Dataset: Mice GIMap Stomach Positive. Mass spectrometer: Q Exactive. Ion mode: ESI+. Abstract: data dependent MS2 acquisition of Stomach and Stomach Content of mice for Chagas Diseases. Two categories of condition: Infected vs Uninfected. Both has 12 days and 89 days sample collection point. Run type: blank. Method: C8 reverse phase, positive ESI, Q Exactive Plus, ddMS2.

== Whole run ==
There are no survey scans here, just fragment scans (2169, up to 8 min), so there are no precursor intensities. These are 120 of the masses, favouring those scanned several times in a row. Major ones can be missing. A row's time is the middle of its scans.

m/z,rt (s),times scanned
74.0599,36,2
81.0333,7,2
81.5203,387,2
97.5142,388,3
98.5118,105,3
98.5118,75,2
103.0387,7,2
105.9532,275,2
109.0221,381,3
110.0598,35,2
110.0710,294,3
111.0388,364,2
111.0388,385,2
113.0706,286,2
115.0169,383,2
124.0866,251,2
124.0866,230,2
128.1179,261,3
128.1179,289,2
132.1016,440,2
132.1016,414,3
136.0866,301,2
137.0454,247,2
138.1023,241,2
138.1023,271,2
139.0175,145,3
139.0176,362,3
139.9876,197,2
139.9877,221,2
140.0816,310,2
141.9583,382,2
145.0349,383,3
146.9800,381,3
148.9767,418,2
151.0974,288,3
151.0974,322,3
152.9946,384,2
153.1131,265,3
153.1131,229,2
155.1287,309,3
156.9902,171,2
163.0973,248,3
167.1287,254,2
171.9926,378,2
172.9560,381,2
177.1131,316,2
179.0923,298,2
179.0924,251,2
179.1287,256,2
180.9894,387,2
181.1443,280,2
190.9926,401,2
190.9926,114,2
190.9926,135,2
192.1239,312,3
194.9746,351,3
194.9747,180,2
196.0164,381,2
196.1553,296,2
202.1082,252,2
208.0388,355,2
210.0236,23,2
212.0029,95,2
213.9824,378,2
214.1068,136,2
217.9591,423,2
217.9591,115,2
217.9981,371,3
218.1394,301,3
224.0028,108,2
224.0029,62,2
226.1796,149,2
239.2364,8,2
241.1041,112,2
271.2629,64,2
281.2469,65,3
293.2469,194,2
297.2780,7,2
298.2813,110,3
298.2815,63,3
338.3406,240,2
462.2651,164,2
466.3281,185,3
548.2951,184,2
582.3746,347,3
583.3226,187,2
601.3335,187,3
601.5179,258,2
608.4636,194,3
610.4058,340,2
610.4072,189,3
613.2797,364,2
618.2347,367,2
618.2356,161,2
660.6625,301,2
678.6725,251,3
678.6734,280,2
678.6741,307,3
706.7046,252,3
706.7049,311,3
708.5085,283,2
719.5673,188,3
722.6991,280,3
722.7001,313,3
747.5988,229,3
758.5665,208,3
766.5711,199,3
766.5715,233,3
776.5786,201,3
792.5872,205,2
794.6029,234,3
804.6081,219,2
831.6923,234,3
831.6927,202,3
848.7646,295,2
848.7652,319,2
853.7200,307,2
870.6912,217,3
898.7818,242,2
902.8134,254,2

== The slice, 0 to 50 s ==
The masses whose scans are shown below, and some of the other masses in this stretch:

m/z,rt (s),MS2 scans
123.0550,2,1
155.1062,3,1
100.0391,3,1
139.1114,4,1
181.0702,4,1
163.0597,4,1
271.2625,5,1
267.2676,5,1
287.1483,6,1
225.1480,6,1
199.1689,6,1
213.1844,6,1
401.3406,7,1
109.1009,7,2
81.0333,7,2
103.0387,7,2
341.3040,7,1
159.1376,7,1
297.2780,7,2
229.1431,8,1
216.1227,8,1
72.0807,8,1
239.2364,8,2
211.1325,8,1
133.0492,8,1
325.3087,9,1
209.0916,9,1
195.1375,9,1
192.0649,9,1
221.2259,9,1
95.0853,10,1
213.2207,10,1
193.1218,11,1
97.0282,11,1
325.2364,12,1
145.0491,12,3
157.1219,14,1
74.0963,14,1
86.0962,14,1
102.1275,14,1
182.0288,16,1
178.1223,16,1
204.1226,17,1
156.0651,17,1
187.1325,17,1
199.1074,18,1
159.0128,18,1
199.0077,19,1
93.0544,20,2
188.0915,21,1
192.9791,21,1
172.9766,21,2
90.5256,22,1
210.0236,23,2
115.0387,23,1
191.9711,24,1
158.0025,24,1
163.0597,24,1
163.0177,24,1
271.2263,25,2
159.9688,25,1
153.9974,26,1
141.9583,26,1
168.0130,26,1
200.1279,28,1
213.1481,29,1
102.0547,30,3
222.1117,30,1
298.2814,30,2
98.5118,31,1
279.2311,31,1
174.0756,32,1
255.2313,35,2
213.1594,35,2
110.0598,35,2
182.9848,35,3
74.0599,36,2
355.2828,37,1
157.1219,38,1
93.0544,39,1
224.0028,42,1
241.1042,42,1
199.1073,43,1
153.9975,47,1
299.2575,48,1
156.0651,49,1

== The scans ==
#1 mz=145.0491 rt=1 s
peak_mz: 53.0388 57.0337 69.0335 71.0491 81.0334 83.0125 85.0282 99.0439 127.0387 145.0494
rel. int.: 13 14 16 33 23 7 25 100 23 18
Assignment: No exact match. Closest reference: Monomethyl glutaric acid, COC(=O)CCCC(=O)O ([M+H-H2O]+ 129.0546), shifted by +15.9949 (+O). That gives C6H9O4+. Suggests an extra oxygen (hydroxylated or oxidized form). Treat the relationship as a lead only.
Peak assignments:
- 53.0388: C4H5+ loss of C2H4O4
- 57.0337: C3H5O+ loss of C3H4O3
- 69.0335: C4H5O+ loss of C2H4O3
- 71.0491: C4H7O+ loss of C2H2O3
- 81.0334: C5H5O+ loss of CH2O2 + H2O
- 85.0282: C4H5O2+ loss of C2H4O2
- 99.0439: C5H7O2+ loss of CH2O2
- 127.0387: C6H7O3+ loss of H2O
- 145.0494: C6H9O4+ precursor

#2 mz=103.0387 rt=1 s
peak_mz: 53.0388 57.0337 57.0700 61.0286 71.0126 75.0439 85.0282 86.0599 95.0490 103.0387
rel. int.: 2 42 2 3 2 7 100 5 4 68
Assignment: Ion C4H7O3+, likely [M+H]+ of C4H6O3; structure open. Estimated probability 0.98.
Peak assignments:
- 57.0337: C3H5O+ loss of CH2O2
- 75.0439: C3H7O2+ loss of CO
- 85.0282: C4H5O2+ loss of H2O
- 103.0387: C4H7O3+ precursor
Structure candidates for C4H6O3 [M+H]+, most likely first:
- 2-Oxobutyric acid, CCC(=O)C(=O)O 0.12
- 3-hydroxy-2-methoxyprop-2-enal, COC(C=O)=CO 0.10
- Methyl pyruvate, COC(=O)C(C)=O 0.05
- Acetoacetic acid, CC(=O)CC(=O)O 0.04
- not listed 0.69

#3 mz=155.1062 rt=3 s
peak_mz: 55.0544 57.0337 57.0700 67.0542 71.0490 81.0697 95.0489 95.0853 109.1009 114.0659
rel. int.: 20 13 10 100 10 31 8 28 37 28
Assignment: Ion C9H15O2+, likely [M+H]+ of C9H14O2; structure open. Estimated probability 0.85.
Peak assignments:
- 55.0544: C4H7+
- 57.0337: C3H5O+ loss of C6H10O
- 57.0700: C4H9+ loss of C5H6O2
- 67.0542: C5H7+ loss of C4H8O2
- 71.0490: C4H7O+ loss of C5H8O
- 81.0697: C6H9+ loss of C3H6O2
- 95.0489: C6H7O+ loss of C3H8O
- 95.0853: C7H11+ loss of C2H4O2
- 109.1009: C8H13+ loss of CH2O2

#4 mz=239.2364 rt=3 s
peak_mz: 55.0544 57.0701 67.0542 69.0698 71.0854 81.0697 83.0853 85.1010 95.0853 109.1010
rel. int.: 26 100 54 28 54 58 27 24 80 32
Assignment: Ion formula C16H31O+; adduct and structure open. Estimated probability 1.00. Likely class: Fatty Acyls.
Peak assignments:
- 55.0544: C4H7+
- 57.0701: C4H9+
- 67.0542: C5H7+
- 69.0698: C5H9+
- 71.0854: C5H11+
- 81.0697: C6H9+
- 83.0853: C6H11+
- 85.1010: C6H13+
- 95.0853: C7H11+
- 109.1010: C8H13+

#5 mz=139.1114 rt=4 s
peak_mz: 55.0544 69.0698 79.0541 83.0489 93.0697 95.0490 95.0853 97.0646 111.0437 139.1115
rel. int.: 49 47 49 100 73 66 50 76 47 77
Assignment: Formula only (level 4): ion C9H15O+; adduct uncertain.
Peak assignments:
- 55.0544: C4H7+ loss of C5H8O
- 69.0698: C5H9+ loss of C4H6O
- 79.0541: C6H7+ loss of C3H8O
- 83.0489: C5H7O+ loss of C4H8
- 93.0697: C7H9+ loss of C2H6O
- 95.0490: C6H7O+ loss of C3H8
- 95.0853: C7H11+ loss of C2H4O
- 97.0646: C6H9O+ loss of C3H6
- 139.1115: C9H15O+ precursor

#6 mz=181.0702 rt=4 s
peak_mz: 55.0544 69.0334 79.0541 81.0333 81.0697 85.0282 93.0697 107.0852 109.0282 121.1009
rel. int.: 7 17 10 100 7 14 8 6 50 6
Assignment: [M+H]+ of C6H12O6; a weak lead is myo-Inositol, OC1C(O)C(O)C(O)C(O)C1O or something close to it. Estimated probability 0.64. Likely class: Organooxygen compounds.
Peak assignments:
- 55.0544: C4H7+
- 69.0334: C4H5O+
- 81.0333: C5H5O+
- 85.0282: C4H5O2+
- 109.0282: C6H5O2+

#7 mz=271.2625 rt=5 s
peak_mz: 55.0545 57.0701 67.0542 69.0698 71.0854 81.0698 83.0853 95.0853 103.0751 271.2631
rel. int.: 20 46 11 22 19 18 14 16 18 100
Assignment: Ion C17H35O2+, likely [M+H]+ of C17H34O2; structure open. Estimated probability 0.97. Likely class: Fatty Acyls.
Peak assignments:
- 55.0545: C4H7+
- 57.0701: C4H9+
- 67.0542: C5H7+
- 69.0698: C5H9+
- 71.0854: C5H11+
- 81.0698: C6H9+
- 83.0853: C6H11+
- 95.0853: C7H11+
- 103.0751: C5H11O2+
- 271.2631: C17H35O2+ precursor
Structure candidates for C17H34O2 [M+H]+, most likely first:
- Methyl hexadecanoate, CCCCCCCCCCCCCCCC(=O)OC 0.19
- not listed 0.81

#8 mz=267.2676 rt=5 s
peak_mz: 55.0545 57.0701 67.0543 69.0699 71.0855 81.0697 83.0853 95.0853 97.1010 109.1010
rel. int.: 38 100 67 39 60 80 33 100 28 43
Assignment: Ion formula C18H35O+; adduct and structure open. Estimated probability 1.00.
Peak assignments:
- 55.0545: C4H7+
- 57.0701: C4H9+
- 67.0543: C5H7+
- 69.0699: C5H9+
- 71.0855: C5H11+
- 81.0697: C6H9+
- 83.0853: C6H11+
- 95.0853: C7H11+
- 97.1010: C7H13+
- 109.1010: C8H13+

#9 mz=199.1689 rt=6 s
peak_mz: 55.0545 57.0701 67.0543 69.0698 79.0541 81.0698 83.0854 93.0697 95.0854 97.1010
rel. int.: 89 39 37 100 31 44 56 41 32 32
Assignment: Formula only (level 4): ion C12H23O2+; adduct uncertain.
Peak assignments:
- 55.0545: C4H7+
- 57.0701: C4H9+
- 67.0543: C5H7+
- 69.0698: C5H9+
- 79.0541: C6H7+
- 81.0698: C6H9+
- 83.0854: C6H11+
- 93.0697: C7H9+
- 95.0854: C7H11+
- 97.1010: C7H13+

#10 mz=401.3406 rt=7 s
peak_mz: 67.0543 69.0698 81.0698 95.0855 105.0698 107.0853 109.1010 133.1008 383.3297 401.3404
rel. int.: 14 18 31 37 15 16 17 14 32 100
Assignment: Ion C27H45O2+, likely [M+H]+ of C27H44O2; structure open. Estimated probability 0.83. Likely class: Steroids and steroid derivatives.
Peak assignments:
- 67.0543: C5H7+
- 69.0698: C5H9+
- 81.0698: C6H9+
- 95.0855: C7H11+
- 105.0698: C8H9+
- 107.0853: C8H11+
- 109.1010: C8H13+
- 133.1008: C10H13+
- 383.3297: C27H43O+ loss of H2O
- 401.3404: C27H45O2+ precursor
Structure candidates for C27H44O2 [M+H]+, most likely first:
- 5alpha-Cholestane-3,6-dione, CC(C)CCCC(C)C1CCC2C3CC(=O)C4CC(=O)CCC4(C)C3CCC12C 0.14
- CC(C)CCCC(C)C1CCC2C3CCC4(O)C(=O)C=CCC4(C)C3CCC12C 0.07
- CC(C)CCCC(C)C1CCC2C3C(C=O)=C4CC(O)CCC4(C)C3CCC12C 0.04
- alfacalcidol, C=C1C(=CC=C2CCCC3(C)C2CCC3C(C)CCCC(C)C)CC(O)CC1O 0.04
- CC(C)CCCC(C)C1CCC2C3CCC45OC4C(=O)CCC5(C)C3CCC12C 0.03
- not listed 0.68

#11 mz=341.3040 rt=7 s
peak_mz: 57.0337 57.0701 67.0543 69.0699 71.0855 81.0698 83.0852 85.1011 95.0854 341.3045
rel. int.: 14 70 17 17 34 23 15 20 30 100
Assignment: Ion formula C21H41O3+; adduct and structure open. Estimated probability 1.00. Likely class: Glycerolipids.
Peak assignments:
- 57.0337: C3H5O+
- 57.0701: C4H9+
- 67.0543: C5H7+
- 69.0699: C5H9+
- 71.0855: C5H11+
- 81.0698: C6H9+
- 83.0852: C6H11+
- 85.1011: C6H13+
- 95.0854: C7H11+
- 341.3045: C21H41O3+ precursor

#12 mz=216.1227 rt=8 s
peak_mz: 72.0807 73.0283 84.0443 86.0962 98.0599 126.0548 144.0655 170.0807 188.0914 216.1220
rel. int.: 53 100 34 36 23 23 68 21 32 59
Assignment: Ion formula C10H18NO4+; adduct and structure open. Estimated probability 0.97.
Peak assignments:
- 72.0807: C4H10N+
- 73.0283: C3H5O2+
- 84.0443: C4H6NO+
- 86.0962: C5H12N+
- 98.0599: C5H8NO+
- 126.0548: C6H8NO2+ loss of C4H10O2
- 144.0655: C6H10NO3+ loss of C4H8O
- 170.0807: C8H12NO3+ loss of C2H6O
- 188.0914: C8H14NO4+ loss of C2H4
- 216.1220: C10H18NO4+ precursor

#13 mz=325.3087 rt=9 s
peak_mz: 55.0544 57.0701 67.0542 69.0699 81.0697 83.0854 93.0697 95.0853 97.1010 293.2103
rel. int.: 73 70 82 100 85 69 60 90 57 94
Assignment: Ion formula C21H41O2+; adduct and structure open. Estimated probability 0.95.
Peak assignments:
- 55.0544: C4H7+
- 57.0701: C4H9+
- 67.0542: C5H7+
- 69.0699: C5H9+
- 81.0697: C6H9+
- 83.0854: C6H11+
- 93.0697: C7H9+
- 95.0853: C7H11+
- 97.1010: C7H13+

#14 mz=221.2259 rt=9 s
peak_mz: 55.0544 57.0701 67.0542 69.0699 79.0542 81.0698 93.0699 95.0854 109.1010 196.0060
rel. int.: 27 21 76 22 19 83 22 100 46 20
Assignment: Ion formula C16H29+; adduct and structure open. Estimated probability 1.00.
Peak assignments:
- 55.0544: C4H7+
- 57.0701: C4H9+
- 67.0542: C5H7+
- 69.0699: C5H9+
- 79.0542: C6H7+
- 81.0698: C6H9+
- 93.0699: C7H9+
- 95.0854: C7H11+
- 109.1010: C8H13+

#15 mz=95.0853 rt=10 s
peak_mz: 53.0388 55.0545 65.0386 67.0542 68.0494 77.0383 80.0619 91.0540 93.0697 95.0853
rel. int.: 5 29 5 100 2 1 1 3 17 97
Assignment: Ion formula C7H11+; adduct and structure open. Estimated probability 1.00.
Peak assignments:
- 53.0388: C4H5+ loss of C3H6
- 55.0545: C4H7+ loss of C3H4
- 65.0386: C5H5+ loss of C2H6
- 67.0542: C5H7+ loss of C2H4
- 95.0853: C7H11+ precursor

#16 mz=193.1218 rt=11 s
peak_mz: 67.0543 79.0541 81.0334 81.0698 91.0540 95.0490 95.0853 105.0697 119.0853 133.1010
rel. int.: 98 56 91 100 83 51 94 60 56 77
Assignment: Formula only (level 4): ion C12H17O2+; adduct uncertain.
Peak assignments:
- 67.0543: C5H7+
- 79.0541: C6H7+
- 81.0334: C5H5O+
- 81.0698: C6H9+
- 91.0540: C7H7+
- 95.0490: C6H7O+ loss of C6H10O
- 95.0853: C7H11+ loss of C5H6O2
- 105.0697: C8H9+ loss of C4H8O2
- 119.0853: C9H11+ loss of C3H6O2
- 133.1010: C10H13+ loss of C2H4O2

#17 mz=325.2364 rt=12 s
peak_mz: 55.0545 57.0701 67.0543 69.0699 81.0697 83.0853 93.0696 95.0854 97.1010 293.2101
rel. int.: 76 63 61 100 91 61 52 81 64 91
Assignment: Tentatively the lipid FA 18:3;O2 methyl ester (C19H32O4, [M+H]+). Estimated probability 0.62.
Peak assignments:
- 55.0545: C4H7+
- 57.0701: C4H9+
- 67.0543: C5H7+
- 69.0699: C5H9+
- 81.0697: C6H9+
- 83.0853: C6H11+
- 93.0696: C7H9+
- 95.0854: C7H11+
- 97.1010: C7H13+
- 293.2101: C18H29O3+ loss of CH4O

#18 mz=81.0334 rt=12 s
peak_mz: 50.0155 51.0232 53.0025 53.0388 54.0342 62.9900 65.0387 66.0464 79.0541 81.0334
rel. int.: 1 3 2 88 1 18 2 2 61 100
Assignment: Ion formula C5H5O+; adduct and structure open. Estimated probability 0.97.
Peak assignments:
- 53.0388: C4H5+ loss of CO
- 81.0334: C5H5O+ precursor

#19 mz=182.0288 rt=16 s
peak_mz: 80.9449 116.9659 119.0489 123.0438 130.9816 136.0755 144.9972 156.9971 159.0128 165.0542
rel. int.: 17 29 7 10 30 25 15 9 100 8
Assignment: Likely inorganic or metal-containing ion. This scan alone may not settle the call. Estimated probability 0.78.

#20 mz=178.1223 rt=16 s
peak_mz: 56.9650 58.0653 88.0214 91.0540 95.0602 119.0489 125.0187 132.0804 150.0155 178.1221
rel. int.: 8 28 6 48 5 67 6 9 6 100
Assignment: Ion formula C11H16NO+; adduct and structure open. Estimated probability 1.00.
Peak assignments:
- 58.0653: C3H8N+
- 91.0540: C7H7+ loss of C4H9NO
- 119.0489: C8H7O+ loss of C3H9N
- 132.0804: C9H10N+ loss of C2H6O
- 178.1221: C11H16NO+ precursor
Structure candidates for C11H16NO [M]+, most likely first:
- trimethyl(phenacyl)azanium, C[N+](C)(C)CC(=O)c1ccccc1 0.31
- not listed 0.69

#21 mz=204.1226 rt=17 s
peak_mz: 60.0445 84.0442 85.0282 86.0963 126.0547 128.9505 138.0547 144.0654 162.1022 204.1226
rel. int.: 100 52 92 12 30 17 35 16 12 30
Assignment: Ion formula C9H18NO4+; adduct and structure open. Estimated probability 1.00.
Peak assignments:
- 60.0445: C2H6NO+
- 84.0442: C4H6NO+
- 85.0282: C4H5O2+
- 86.0963: C5H12N+
- 126.0547: C6H8NO2+
- 138.0547: C7H8NO2+
- 144.0654: C6H10NO3+ loss of C3H8O
- 204.1226: C9H18NO4+ precursor

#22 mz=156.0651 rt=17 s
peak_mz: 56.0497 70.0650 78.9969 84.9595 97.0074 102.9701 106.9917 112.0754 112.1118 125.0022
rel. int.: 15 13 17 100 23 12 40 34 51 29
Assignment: Ion formula C7H10NO3+; adduct and structure open. This scan alone may not settle the call. Much of the strong signal is not assigned to this ion.

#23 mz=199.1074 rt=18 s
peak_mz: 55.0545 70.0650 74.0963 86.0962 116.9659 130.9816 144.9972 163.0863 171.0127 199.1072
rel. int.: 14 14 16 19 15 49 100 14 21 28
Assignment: Ion formula C9H15N2O3+; adduct and structure open. This scan alone may not settle the call.

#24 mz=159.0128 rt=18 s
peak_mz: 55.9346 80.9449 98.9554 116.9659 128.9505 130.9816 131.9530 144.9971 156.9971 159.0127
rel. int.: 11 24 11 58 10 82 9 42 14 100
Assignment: Likely inorganic or metal-containing ion. Estimated probability 0.80.

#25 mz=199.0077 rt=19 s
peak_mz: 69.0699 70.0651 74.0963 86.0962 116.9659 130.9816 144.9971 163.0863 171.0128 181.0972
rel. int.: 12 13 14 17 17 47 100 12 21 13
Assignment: Neutral losses: CO to 171.0128. No confident formula. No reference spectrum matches.

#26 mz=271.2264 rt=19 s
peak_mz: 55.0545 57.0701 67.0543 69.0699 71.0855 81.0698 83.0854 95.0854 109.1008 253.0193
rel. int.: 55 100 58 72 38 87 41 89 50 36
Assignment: By mass alone: 109.1008 C8H13+, 95.0854 C7H11+, 83.0854 C6H11+, 81.0698 C6H9+, 71.0855 C5H11+, 69.0699 C5H9+, 67.0543 C5H7+, 57.0701 C4H9+, 55.0545 C4H7+. No confident formula. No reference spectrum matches.

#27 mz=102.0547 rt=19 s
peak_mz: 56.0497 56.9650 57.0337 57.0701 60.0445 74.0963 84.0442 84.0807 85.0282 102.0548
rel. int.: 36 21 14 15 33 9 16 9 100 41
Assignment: Ion C4H8NO2+, likely [M+H]+ of C4H7NO2; structure open. Estimated probability 0.73.
Peak assignments:
- 56.0497: C3H6N+ loss of CH2O2
- 57.0337: C3H5O+ loss of CH3NO
- 60.0445: C2H6NO+ loss of C2H2O
- 84.0442: C4H6NO+ loss of H2O
- 85.0282: C4H5O2+ loss of NH3
- 102.0548: C4H8NO2+ precursor
Structure candidates for C4H7NO2 [M+H]+, most likely first:
- Acetoacetamide, CC(=O)CC(N)=O 0.19
- not listed 0.81

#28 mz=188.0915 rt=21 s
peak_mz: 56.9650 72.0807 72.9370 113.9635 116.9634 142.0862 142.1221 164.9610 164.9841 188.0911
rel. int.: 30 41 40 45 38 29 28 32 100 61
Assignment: Ion formula C8H14NO4+; adduct and structure open. This scan alone may not settle the call. Much of the strong signal is not assigned to this ion.

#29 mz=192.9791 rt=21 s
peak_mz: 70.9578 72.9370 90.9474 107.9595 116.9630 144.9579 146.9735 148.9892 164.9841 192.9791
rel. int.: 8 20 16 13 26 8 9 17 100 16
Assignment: Reads as iron adduct ion (FeC4H9O5+). Estimated probability 0.93.

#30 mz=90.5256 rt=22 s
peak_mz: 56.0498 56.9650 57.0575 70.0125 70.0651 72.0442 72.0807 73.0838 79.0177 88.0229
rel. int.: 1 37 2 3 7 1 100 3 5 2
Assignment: No confident formula. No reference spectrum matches.

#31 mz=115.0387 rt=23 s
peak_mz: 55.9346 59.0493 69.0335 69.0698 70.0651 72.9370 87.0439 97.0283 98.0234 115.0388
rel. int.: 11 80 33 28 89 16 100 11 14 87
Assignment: Neutral losses: H2O to 97.0283, CO to 87.0439, CH2O2 to 69.0335. By mass alone: 97.0283 C5H5O2+, 87.0439 C4H7O2+, 69.0335 C4H5O+, 59.0493 C3H7O+. No confident formula. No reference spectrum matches.

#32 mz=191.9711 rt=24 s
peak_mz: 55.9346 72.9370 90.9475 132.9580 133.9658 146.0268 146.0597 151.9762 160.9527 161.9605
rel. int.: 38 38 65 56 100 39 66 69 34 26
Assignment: Likely inorganic or metal-containing ion. Estimated probability 0.80.

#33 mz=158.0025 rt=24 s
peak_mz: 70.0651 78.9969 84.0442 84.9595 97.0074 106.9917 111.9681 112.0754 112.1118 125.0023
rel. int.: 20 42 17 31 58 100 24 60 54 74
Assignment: Likely inorganic or metal-containing ion. This scan alone may not settle the call. Estimated probability 0.78.

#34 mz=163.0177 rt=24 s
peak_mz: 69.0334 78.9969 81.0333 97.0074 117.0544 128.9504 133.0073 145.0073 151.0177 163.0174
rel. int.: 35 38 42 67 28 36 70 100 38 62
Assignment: Neutral losses: H2O to 145.0073, CH2O to 133.0073. By mass alone: 69.0334 C4H5O+. No confident formula. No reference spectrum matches.

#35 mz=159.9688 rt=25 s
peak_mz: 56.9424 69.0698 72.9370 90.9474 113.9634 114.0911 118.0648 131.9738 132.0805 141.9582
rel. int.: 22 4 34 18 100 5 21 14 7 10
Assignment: Likely inorganic or metal-containing ion. Estimated probability 0.80.

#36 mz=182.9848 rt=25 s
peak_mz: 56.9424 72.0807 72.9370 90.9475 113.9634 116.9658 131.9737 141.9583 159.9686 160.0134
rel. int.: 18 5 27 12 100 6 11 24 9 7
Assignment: Likely inorganic or metal-containing ion. Estimated probability 0.80.

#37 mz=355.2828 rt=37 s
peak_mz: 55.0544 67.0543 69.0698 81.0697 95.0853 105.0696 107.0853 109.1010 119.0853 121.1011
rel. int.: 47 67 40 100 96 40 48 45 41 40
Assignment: Ion formula C21H39O4+; adduct and structure open. Estimated probability 1.00.
Peak assignments:
- 55.0544: C4H7+
- 67.0543: C5H7+
- 69.0698: C5H9+
- 81.0697: C6H9+
- 95.0853: C7H11+
- 105.0696: C8H9+
- 107.0853: C8H11+
- 109.1010: C8H13+
- 119.0853: C9H11+
- 121.1011: C9H13+

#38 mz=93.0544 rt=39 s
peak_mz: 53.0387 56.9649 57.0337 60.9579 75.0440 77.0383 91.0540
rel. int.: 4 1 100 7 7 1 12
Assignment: Ion C3H9O3+, likely [M+H]+ of C3H8O3; structure open. Estimated probability 1.00. Likely class: Organooxygen compounds.
Peak assignments:
- 57.0337: C3H5O+ loss of 2 H2O
- 75.0440: C3H7O2+ loss of H2O
Structure candidates for C3H8O3 [M+H]+, most likely first:
- Glycerol, OCC(O)CO 0.62
- not listed 0.38

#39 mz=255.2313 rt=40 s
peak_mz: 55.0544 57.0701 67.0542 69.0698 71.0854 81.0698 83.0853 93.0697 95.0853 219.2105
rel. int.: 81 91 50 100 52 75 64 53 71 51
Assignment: Putatively 16-hydroxypalmitic acid (C16H32O3, [M+H-H2O]+): O=C(O)CCCCCCCCCCCCCCCO Chain, branch and double-bond positions are not determined. Class: Lipids and lipid-like molecules > Fatty Acyls.
Peak assignments:
- 55.0544: C4H7+
- 57.0701: C4H9+
- 67.0542: C5H7+
- 69.0698: C5H9+
- 71.0854: C5H11+
- 81.0698: C6H9+
- 83.0853: C6H11+
- 93.0697: C7H9+
- 95.0853: C7H11+
- 219.2105: C16H27+ loss of 2 H2O

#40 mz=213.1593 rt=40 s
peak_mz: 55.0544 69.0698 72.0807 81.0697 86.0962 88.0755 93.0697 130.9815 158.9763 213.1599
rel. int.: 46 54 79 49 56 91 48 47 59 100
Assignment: Ion formula C11H21N2O2+; adduct and structure open. Estimated probability 0.92.
Peak assignments:
- 55.0544: C4H7+
- 69.0698: C5H9+
- 72.0807: C4H10N+
- 81.0697: C6H9+
- 86.0962: C5H12N+
- 88.0755: C4H10NO+
- 93.0697: C7H9+
- 213.1599: C11H21N2O2+ precursor

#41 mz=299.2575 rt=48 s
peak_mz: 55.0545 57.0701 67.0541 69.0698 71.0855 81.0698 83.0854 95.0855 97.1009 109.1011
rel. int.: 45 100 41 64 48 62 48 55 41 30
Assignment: Ion formula C18H35O3+; adduct and structure open. Estimated probability 1.00. Likely class: Fatty Acyls.
Peak assignments:
- 55.0545: C4H7+
- 57.0701: C4H9+
- 67.0541: C5H7+
- 69.0698: C5H9+
- 71.0855: C5H11+
- 81.0698: C6H9+
- 83.0854: C6H11+
- 95.0855: C7H11+
- 97.1009: C7H13+
- 109.1011: C8H13+

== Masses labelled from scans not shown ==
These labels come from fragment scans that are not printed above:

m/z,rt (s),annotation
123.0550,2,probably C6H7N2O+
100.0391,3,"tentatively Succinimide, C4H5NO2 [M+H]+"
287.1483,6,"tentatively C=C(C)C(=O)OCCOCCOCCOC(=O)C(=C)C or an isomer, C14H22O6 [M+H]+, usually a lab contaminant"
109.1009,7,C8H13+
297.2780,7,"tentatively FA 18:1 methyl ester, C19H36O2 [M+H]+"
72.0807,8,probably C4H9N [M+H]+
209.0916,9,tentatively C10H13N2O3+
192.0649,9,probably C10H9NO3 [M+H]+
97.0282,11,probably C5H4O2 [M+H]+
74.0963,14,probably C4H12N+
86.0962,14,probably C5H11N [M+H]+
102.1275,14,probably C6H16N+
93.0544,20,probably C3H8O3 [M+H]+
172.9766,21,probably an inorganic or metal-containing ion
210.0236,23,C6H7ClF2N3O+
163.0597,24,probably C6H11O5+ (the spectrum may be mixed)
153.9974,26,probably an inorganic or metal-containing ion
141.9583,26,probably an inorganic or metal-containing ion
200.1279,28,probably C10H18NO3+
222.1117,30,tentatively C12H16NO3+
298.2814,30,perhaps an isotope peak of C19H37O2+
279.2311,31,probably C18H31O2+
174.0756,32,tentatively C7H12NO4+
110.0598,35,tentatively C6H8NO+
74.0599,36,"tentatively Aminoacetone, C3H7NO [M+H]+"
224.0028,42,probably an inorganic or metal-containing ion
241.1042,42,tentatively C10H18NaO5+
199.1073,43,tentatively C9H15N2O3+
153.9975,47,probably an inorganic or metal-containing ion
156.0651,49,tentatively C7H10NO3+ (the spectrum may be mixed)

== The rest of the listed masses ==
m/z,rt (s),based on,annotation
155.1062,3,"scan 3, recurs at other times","probably C9H14O2 [M+H]+ (perhaps background, or a peak's tail)"
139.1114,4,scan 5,C9H15O+
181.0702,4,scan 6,"tentatively myo-Inositol or an isomer, C6H12O6 [M+H]+"
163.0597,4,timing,probably [M+H-H2O]+ of the molecule that gives 181.0702 (tentatively myo-Inositol or an isomer)
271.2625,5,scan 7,probably C17H34O2 [M+H]+
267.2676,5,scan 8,C18H35O+
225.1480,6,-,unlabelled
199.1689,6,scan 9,C12H23O2+
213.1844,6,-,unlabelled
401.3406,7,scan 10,probably C27H44O2 [M+H]+
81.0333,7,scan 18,C5H5O+
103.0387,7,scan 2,probably C4H6O3 [M+H]+
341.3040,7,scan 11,C21H41O3+
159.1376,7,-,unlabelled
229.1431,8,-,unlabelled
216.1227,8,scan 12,C10H18NO4+
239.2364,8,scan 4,C16H31O+
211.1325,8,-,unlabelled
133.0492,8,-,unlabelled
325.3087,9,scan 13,C21H41O2+
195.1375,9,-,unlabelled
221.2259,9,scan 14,C16H29+
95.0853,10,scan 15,C7H11+
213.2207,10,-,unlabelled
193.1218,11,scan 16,C12H17O2+
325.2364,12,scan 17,"tentatively FA 18:3;O2 methyl ester, C19H32O4 [M+H]+"
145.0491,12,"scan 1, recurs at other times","C6H9O4+ (perhaps background, or a peak's tail)"
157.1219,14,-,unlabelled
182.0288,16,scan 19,probably an inorganic or metal-containing ion
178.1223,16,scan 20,C11H16NO+
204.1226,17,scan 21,C9H18NO4+
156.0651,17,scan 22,probably C7H10NO3+ (the spectrum may be mixed)
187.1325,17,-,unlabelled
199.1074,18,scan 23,probably C9H15N2O3+
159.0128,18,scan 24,probably an inorganic or metal-containing ion
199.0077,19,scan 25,unlabelled
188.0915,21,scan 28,probably C8H14NO4+ (the spectrum may be mixed)
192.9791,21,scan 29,probably an iron adduct ion
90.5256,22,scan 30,unlabelled
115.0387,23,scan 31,unlabelled
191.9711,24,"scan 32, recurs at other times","probably an inorganic or metal-containing ion (perhaps background, or a peak's tail)"
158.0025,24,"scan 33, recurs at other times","probably an inorganic or metal-containing ion (perhaps background, or a peak's tail)"
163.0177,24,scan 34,unlabelled
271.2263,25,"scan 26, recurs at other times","unlabelled (perhaps background, or a peak's tail)"
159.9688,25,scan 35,probably an inorganic or metal-containing ion
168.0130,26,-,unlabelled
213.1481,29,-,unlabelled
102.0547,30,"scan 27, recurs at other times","probably C4H7NO2 [M+H]+ (perhaps background, or a peak's tail)"
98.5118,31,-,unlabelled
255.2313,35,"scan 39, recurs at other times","putatively 16-hydroxypalmitic acid or an isomer, C16H32O3 [M+H-H2O]+ (perhaps background, or a peak's tail)"
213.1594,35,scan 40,C11H21N2O2+
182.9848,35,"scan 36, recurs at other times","probably an inorganic or metal-containing ion (perhaps background, or a peak's tail)"
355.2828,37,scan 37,C21H39O4+
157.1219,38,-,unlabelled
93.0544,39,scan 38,probably C3H8O3 [M+H]+
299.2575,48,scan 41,C18H35O3+

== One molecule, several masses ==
- At 4 s, 2 masses probably come from one molecule, tentatively myo-Inositol or an isomer (C6H12O6): 181.0702 [M+H]+ and 163.0597 [M+H-H2O]+.